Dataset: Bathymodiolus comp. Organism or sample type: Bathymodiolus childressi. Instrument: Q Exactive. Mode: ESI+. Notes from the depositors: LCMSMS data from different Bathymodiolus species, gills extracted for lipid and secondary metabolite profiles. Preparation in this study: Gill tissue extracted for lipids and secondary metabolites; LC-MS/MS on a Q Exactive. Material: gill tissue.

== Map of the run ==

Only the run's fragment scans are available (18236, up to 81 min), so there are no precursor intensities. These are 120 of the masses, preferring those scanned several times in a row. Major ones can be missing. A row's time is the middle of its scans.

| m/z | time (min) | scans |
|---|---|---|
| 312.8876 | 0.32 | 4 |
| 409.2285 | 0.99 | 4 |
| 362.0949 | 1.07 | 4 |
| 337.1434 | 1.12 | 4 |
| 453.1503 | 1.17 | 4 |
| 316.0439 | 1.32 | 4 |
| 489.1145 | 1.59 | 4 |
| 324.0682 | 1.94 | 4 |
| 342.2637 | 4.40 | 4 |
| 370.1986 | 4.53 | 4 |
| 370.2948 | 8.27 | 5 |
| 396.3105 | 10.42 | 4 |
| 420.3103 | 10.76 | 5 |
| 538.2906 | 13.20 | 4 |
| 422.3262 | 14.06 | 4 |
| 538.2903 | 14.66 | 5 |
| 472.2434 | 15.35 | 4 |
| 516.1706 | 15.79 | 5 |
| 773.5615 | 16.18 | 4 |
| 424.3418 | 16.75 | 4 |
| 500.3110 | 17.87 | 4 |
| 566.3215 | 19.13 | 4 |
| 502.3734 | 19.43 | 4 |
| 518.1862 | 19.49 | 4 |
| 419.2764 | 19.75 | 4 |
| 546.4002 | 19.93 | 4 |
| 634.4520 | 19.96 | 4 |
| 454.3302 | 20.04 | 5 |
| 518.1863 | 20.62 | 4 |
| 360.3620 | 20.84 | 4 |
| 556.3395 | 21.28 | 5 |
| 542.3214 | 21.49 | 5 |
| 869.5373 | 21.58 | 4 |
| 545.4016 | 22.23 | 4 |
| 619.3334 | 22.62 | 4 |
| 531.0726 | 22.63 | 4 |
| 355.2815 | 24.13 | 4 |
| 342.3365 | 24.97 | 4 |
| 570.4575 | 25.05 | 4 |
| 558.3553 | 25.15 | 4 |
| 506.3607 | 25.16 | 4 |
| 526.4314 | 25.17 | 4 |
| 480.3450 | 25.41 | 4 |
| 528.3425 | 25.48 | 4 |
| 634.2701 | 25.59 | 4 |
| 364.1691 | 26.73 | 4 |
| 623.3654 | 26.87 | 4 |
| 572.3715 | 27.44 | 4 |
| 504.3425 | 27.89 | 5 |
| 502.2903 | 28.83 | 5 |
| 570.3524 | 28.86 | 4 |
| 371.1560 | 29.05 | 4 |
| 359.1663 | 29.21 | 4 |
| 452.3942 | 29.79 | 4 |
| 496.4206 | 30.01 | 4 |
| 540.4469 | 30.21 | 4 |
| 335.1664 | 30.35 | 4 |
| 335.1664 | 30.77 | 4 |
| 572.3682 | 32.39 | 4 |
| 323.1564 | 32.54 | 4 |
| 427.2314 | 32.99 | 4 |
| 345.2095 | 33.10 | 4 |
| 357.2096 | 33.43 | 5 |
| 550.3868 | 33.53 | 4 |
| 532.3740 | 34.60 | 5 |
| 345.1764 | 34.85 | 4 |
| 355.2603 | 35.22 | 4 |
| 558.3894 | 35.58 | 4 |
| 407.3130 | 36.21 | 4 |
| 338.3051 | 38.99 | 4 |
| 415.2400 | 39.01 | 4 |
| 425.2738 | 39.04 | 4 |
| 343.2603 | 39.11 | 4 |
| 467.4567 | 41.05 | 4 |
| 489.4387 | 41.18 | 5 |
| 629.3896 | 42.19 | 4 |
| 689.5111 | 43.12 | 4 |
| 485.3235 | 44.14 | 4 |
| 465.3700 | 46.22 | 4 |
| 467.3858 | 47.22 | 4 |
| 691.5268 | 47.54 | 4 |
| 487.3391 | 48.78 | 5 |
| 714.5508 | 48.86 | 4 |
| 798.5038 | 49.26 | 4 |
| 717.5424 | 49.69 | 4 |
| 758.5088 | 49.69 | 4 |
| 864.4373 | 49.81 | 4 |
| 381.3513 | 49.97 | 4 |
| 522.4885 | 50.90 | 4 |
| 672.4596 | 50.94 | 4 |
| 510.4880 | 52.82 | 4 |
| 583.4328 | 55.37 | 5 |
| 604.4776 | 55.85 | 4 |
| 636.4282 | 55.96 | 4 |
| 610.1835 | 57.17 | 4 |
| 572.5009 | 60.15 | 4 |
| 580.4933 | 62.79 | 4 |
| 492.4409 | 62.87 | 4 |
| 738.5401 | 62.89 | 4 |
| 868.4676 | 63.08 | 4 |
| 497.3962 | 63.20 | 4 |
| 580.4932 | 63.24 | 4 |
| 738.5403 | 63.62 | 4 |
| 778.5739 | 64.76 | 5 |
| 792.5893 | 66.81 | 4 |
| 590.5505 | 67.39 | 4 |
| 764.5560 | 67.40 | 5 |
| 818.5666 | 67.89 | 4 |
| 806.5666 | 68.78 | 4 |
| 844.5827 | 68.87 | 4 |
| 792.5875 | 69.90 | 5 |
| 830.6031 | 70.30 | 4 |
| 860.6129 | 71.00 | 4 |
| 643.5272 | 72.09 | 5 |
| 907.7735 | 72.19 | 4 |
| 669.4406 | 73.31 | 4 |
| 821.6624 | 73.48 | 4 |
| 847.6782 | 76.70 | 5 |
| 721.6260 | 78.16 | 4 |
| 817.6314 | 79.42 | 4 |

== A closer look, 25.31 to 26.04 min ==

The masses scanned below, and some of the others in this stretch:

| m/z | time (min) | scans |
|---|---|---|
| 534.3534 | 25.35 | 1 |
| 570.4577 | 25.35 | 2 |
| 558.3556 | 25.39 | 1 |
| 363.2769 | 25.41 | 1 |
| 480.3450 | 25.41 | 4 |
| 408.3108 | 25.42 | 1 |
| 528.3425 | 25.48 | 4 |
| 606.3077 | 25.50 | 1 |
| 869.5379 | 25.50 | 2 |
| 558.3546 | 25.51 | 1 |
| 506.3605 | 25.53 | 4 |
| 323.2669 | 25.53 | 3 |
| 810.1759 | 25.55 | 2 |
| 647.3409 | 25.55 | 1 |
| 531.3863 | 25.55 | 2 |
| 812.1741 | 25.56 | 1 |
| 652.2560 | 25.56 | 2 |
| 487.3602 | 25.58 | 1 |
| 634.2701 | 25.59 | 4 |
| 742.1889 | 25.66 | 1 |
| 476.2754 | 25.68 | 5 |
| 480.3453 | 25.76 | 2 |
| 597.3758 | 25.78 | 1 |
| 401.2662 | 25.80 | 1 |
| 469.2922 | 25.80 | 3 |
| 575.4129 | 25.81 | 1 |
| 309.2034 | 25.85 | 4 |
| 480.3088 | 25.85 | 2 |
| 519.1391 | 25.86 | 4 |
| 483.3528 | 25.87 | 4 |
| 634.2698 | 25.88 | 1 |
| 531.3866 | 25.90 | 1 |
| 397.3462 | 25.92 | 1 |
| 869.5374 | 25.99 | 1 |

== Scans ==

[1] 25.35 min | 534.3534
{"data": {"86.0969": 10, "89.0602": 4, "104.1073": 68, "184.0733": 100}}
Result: lysophosphatidylcholine; LPC 19:2; C27H52NO7P; [M+H]+.
Peaks: m/z 184.0733 C5H15NO4P+ | m/z 104.1073 C5H14NO+ | m/z 86.0969 C5H12N+

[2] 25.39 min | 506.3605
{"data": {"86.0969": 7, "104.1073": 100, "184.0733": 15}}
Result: Probably LPC O-18:2, C26H52NO6P, as [M+H]+.
Peaks: m/z 184.0733 C5H15NO4P+ | m/z 104.1073 C5H14NO+ | m/z 86.0969 C5H12N+

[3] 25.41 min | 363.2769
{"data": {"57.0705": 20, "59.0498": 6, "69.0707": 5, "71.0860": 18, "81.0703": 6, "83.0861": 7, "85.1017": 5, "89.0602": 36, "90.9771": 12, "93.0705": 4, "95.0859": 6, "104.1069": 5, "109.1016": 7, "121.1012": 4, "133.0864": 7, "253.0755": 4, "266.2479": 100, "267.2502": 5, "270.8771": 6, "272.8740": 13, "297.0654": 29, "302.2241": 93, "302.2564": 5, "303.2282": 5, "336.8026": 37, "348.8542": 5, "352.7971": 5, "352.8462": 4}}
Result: Small ions: 133.0864 C6H13O3+, 109.1016 C8H13+, 95.0859 C7H11+, 89.0602 C4H9O2+, 85.1017 C6H13+, 83.0861 C6H11+, 81.0703 C6H9+, 71.0860 C5H11+, 59.0498 C3H7O+, 57.0705 C4H9+. No formula scored well. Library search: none.

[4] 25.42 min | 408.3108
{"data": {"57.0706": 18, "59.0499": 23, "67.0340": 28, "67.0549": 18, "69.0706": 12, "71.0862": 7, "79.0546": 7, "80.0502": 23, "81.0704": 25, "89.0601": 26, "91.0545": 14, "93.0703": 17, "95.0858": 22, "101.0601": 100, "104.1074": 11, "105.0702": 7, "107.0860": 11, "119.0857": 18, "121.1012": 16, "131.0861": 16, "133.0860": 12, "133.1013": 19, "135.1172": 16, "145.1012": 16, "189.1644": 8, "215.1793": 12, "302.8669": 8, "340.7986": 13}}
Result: Ion formula C24H42NO4+; adduct and structure open.
Peaks: m/z 215.1793 C16H23+ | m/z 189.1644 C14H21+ | m/z 145.1012 C11H13+ | m/z 135.1172 C10H15+ | m/z 133.1013 C10H13+ | m/z 131.0861 C10H11+ | m/z 121.1012 C9H13+ | m/z 119.0857 C9H11+ | m/z 107.0860 C8H11+ | m/z 105.0702 C8H9+ | m/z 101.0601 C5H9O2+ | m/z 95.0858 C7H11+ | m/z 93.0703 C7H9+ | m/z 91.0545 C7H7+ | m/z 81.0704 C6H9+ | m/z 79.0546 C6H7+ | m/z 71.0862 C5H11+ | m/z 69.0706 C5H9+ | m/z 67.0549 C5H7+ | m/z 59.0499 C3H7O+ | m/z 57.0706 C4H9+

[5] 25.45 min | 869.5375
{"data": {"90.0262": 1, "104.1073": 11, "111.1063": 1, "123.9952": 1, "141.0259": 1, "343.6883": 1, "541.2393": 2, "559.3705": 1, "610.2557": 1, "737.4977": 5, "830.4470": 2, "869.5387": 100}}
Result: Mass differences fit C5H8O4 to 737.4977. Small ions: 104.1073 C5H14NO+. No formula scored well. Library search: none.

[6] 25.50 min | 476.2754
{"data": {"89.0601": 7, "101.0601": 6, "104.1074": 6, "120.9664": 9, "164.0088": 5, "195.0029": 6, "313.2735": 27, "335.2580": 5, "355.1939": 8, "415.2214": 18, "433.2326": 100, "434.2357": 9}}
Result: A weak lead: LPE 16:0, C21H44NO7P, [M+Na]+.
Peaks: m/z 433.2326 C19H39NaO7P+ (C2H5N lost) | m/z 195.0029 C3H9NaO6P+ | m/z 164.0088 C2H8NNaO4P+ | m/z 104.1074 C5H14NO+ | m/z 101.0601 C5H9O2+ | m/z 89.0601 C4H9O2+

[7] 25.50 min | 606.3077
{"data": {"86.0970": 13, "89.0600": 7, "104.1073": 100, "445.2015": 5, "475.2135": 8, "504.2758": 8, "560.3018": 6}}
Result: Small ions: 104.1073 C5H14NO+, 89.0600 C4H9O2+, 86.0970 C5H12N+. Formula candidates: C35H44NO8+, score 0.12. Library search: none.

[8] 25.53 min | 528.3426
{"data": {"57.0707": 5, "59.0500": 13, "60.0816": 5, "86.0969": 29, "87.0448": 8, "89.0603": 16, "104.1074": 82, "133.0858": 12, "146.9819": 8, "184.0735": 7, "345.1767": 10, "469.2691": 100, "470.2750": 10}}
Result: Appears at about the same time as scan 2, and together they fit one molecule, C26H52NO6P, as [M+H]+ there and [M+Na]+ here. Probably LPC O-18:2, C26H52NO6P, as [M+Na]+.
Peaks: m/z 469.2691 C23H43NaO6P+ (C3H9N lost) | m/z 146.9819 C2H5NaO4P+ | m/z 104.1074 C5H14NO+ | m/z 87.0448 C4H7O2+ | m/z 86.0969 C5H12N+ | m/z 60.0816 C3H10N+ | m/z 59.0500 C3H7O+ | m/z 57.0707 C4H9+

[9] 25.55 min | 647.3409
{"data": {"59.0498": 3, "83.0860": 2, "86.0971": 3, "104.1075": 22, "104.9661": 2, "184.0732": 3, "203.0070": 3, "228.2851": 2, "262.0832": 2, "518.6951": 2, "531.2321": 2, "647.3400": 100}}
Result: Small ions: 104.1075 C5H14NO+, 86.0971 C5H12N+, 83.0860 C6H11+, 59.0498 C3H7O+. No formula scored well. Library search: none.

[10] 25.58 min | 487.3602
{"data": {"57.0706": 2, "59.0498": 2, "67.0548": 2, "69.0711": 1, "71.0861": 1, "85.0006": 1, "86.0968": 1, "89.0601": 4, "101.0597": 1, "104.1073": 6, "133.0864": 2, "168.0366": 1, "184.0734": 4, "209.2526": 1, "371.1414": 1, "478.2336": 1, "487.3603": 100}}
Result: Small ions: 133.0864 C6H13O3+, 104.1073 C5H14NO+, 101.0597 C5H9O2+, 89.0601 C4H9O2+, 86.0968 C5H12N+, 71.0861 C5H11+, 67.0548 C5H7+, 59.0498 C3H7O+, 57.0706 C4H9+. No formula scored well. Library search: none.

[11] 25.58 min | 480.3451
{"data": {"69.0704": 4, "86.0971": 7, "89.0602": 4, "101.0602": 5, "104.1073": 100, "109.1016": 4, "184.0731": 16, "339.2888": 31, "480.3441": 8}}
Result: C24H51NO6P+; most likely C24H50NO6P as [M+H]+. No structure assigned. Class: Glycerophospholipids.
Peaks: m/z 480.3441 precursor | m/z 184.0731 C5H15NO4P+ | m/z 109.1016 C8H13+ | m/z 104.1073 C5H14NO+ | m/z 101.0602 C5H9O2+ | m/z 86.0971 C5H12N+ | m/z 69.0704 C5H9+

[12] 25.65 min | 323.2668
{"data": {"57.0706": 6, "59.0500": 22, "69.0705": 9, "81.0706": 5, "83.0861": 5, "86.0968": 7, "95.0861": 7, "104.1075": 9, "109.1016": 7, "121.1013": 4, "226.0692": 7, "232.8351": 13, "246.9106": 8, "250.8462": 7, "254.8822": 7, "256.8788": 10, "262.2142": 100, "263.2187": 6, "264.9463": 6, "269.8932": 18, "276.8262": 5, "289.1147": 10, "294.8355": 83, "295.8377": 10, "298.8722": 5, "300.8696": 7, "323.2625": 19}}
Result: Small ions: 109.1016 C8H13+, 104.1075 C5H14NO+, 95.0861 C7H11+, 86.0968 C5H12N+, 69.0705 C5H9+. No formula scored well. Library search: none.

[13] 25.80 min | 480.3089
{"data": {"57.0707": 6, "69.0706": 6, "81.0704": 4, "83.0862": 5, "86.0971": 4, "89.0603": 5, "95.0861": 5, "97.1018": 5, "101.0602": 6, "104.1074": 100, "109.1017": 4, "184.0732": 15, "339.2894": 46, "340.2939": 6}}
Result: Ion formula C23H47NO7P+; adduct and structure open. Class: Glycerophospholipids.
Peaks: m/z 339.2894 C21H39O3+ | m/z 184.0732 C5H15NO4P+ | m/z 109.1017 C8H13+ | m/z 104.1074 C5H14NO+ | m/z 101.0602 C5H9O2+ | m/z 97.1018 C7H13+ | m/z 95.0861 C7H11+ | m/z 89.0603 C4H9O2+ | m/z 86.0971 C5H12N+ | m/z 83.0862 C6H11+ | m/z 81.0704 C6H9+ | m/z 69.0706 C5H9+ | m/z 57.0707 C4H9+

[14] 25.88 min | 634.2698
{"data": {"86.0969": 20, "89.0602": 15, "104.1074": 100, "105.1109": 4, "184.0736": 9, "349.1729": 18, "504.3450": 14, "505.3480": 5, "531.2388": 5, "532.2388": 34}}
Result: Small ions: 104.1074 C5H14NO+, 89.0602 C4H9O2+, 86.0969 C5H12N+. No formula scored well. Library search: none.

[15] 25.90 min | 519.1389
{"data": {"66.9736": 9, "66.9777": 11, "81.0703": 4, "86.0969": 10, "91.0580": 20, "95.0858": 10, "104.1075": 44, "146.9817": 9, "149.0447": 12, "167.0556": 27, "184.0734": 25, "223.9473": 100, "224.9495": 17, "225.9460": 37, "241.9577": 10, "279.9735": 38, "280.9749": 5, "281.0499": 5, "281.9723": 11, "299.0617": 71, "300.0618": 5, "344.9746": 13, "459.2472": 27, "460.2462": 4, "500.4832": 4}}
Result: Likely siloxane background ion. A better scan would help confirm this.

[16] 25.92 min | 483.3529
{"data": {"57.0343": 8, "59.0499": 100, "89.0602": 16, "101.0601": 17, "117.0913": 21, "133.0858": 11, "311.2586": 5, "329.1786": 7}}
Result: Likely PPG (8), CC(O)COC(C)COC(C)COC(C)COC(C)COC(C)COC(C)COC(C)CO or a close isomer (C24H50O9, [M+H]+). Class: Organooxygen compounds.
Peaks: m/z 133.0858 C6H13O3+ | m/z 117.0913 C6H13O2+ | m/z 101.0601 C5H9O2+ | m/z 89.0602 C4H9O2+ | m/z 59.0499 C3H7O+ | m/z 57.0343 C3H5O+
Candidates for C24H50O9 [M+H]+, with the chance of each: PPG (8), CC(O)COC(C)COC(C)COC(C)COC(C)COC(C)COC(C)COC(C)CO: 0.25 | CC(O)COC(C)COC(C)COC(C)COCC(C)OCC(C)OCC(C)OCC(C)O: 0.12 | not listed: 0.63

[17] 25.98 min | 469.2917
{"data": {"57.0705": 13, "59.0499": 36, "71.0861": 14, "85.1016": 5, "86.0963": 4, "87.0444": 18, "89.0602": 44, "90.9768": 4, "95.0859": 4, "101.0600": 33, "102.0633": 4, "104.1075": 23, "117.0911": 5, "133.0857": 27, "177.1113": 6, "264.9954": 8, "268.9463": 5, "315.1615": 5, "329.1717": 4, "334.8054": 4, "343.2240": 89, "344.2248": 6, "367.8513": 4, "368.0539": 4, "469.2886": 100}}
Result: Small ions: 117.0911 C6H13O2+, 104.1075 C5H14NO+, 101.0600 C5H9O2+, 89.0602 C4H9O2+, 87.0444 C4H7O2+, 85.1016 C6H13+, 71.0861 C5H11+, 57.0705 C4H9+. No formula scored well. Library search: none.

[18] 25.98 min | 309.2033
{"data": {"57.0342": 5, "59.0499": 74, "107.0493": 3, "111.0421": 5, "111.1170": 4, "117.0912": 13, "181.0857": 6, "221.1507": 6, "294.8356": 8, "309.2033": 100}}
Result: [M+Na]+ of C16H30O4; best candidate, uncertain: 2,2,4-Trimethyl-1,3-pentadienol diisobutyrate, CC(C)C(=O)OCC(C)(C)C(OC(=O)C(C)C)C(C)C.
Peaks: m/z 309.2033 precursor | m/z 117.0912 C6H13O2+ | m/z 111.1170 C8H15+ | m/z 111.0421 C4H8NaO2+ | m/z 107.0493 C7H7O+ | m/z 59.0499 C3H7O+ | m/z 57.0342 C3H5O+
Candidates for C16H30O4 [M+Na]+, with the chance of each: 2,2,4-Trimethyl-1,3-pentadienol diisobutyrate, CC(C)C(=O)OCC(C)(C)C(OC(=O)C(C)C)C(C)C: 0.52 | not listed: 0.48

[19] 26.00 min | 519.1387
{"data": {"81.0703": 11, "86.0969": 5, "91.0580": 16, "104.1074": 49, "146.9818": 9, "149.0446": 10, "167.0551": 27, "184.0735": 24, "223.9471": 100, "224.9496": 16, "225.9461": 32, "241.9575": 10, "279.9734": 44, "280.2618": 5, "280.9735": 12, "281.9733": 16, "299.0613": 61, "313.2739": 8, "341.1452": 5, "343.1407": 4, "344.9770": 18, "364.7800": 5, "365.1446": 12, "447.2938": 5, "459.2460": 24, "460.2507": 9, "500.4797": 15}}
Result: Likely siloxane background ion. A better scan would help confirm this.

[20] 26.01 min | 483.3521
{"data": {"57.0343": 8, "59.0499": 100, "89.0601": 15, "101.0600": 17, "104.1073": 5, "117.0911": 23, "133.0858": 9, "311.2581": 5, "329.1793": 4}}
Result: Likely PPG (8), CC(O)COC(C)COC(C)COC(C)COC(C)COC(C)COC(C)COC(C)CO or a close isomer (C24H50O9, [M+H]+). Class: Organooxygen compounds.
Peaks: m/z 133.0858 C6H13O3+ | m/z 117.0911 C6H13O2+ | m/z 101.0600 C5H9O2+ | m/z 89.0601 C4H9O2+ | m/z 59.0499 C3H7O+ | m/z 57.0343 C3H5O+
Candidates for C24H50O9 [M+H]+, with the chance of each: PPG (8), CC(O)COC(C)COC(C)COC(C)COC(C)COC(C)COC(C)COC(C)CO: 0.25 | CC(O)COC(C)COC(C)COC(C)COCC(C)OCC(C)OCC(C)OCC(C)O: 0.12 | not listed: 0.63

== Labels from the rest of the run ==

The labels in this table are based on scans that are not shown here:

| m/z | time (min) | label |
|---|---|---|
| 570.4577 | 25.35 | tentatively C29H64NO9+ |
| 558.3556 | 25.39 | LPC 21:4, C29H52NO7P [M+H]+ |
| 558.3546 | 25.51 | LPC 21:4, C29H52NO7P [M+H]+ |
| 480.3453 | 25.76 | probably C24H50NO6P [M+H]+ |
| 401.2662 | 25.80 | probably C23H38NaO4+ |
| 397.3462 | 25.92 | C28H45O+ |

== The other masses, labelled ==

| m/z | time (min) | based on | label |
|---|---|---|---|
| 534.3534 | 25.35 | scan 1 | LPC 19:2, C27H52NO7P [M+H]+ |
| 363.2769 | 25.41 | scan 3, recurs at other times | unknown (perhaps background, or a peak's tail) |
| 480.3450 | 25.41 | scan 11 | probably C24H50NO6P [M+H]+ |
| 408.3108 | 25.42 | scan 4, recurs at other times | C24H42NO4+ (perhaps background, or a peak's tail) |
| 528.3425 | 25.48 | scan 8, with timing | probably [M+Na]+ of the molecule that gives 506.3605 (likely LPC O-18:2) |
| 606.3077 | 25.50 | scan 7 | unknown |
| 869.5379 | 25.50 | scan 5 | unknown |
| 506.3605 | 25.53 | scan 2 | likely LPC O-18:2, C26H52NO6P [M+H]+ |
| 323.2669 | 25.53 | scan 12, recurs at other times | unknown (perhaps background, or a peak's tail) |
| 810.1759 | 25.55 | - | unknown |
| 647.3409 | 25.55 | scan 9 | unknown |
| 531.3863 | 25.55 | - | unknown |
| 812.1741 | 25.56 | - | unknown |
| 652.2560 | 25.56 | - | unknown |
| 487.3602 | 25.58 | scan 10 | unknown |
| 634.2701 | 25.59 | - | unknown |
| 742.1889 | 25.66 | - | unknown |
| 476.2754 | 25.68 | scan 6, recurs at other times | tentatively LPE 16:0, C21H44NO7P [M+Na]+ (perhaps background, or a peak's tail) |
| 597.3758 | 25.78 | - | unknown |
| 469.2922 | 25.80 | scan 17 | unknown |
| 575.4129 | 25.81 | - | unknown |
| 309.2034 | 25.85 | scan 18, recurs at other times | tentatively 2,2,4-Trimethyl-1,3-pentadienol diisobutyrate, C16H30O4 [M+Na]+, usually a lab contaminant (perhaps background, or a peak's tail) |
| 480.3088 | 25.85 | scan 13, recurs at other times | C23H47NO7P+ (perhaps background, or a peak's tail) |
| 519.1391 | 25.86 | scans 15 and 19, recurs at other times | probably a siloxane background ion (perhaps background, or a peak's tail) |
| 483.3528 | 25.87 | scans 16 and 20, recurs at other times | likely PPG (8) or an isomer, C24H50O9 [M+H]+, usually a lab contaminant (perhaps background, or a peak's tail) |
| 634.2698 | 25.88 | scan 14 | unknown |
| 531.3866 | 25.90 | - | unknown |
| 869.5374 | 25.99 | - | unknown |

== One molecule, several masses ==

- At 25.53 min, 2 masses probably come from one molecule, likely LPC O-18:2 (C26H52NO6P): 506.3605 [M+H]+ and 528.3425 [M+Na]+.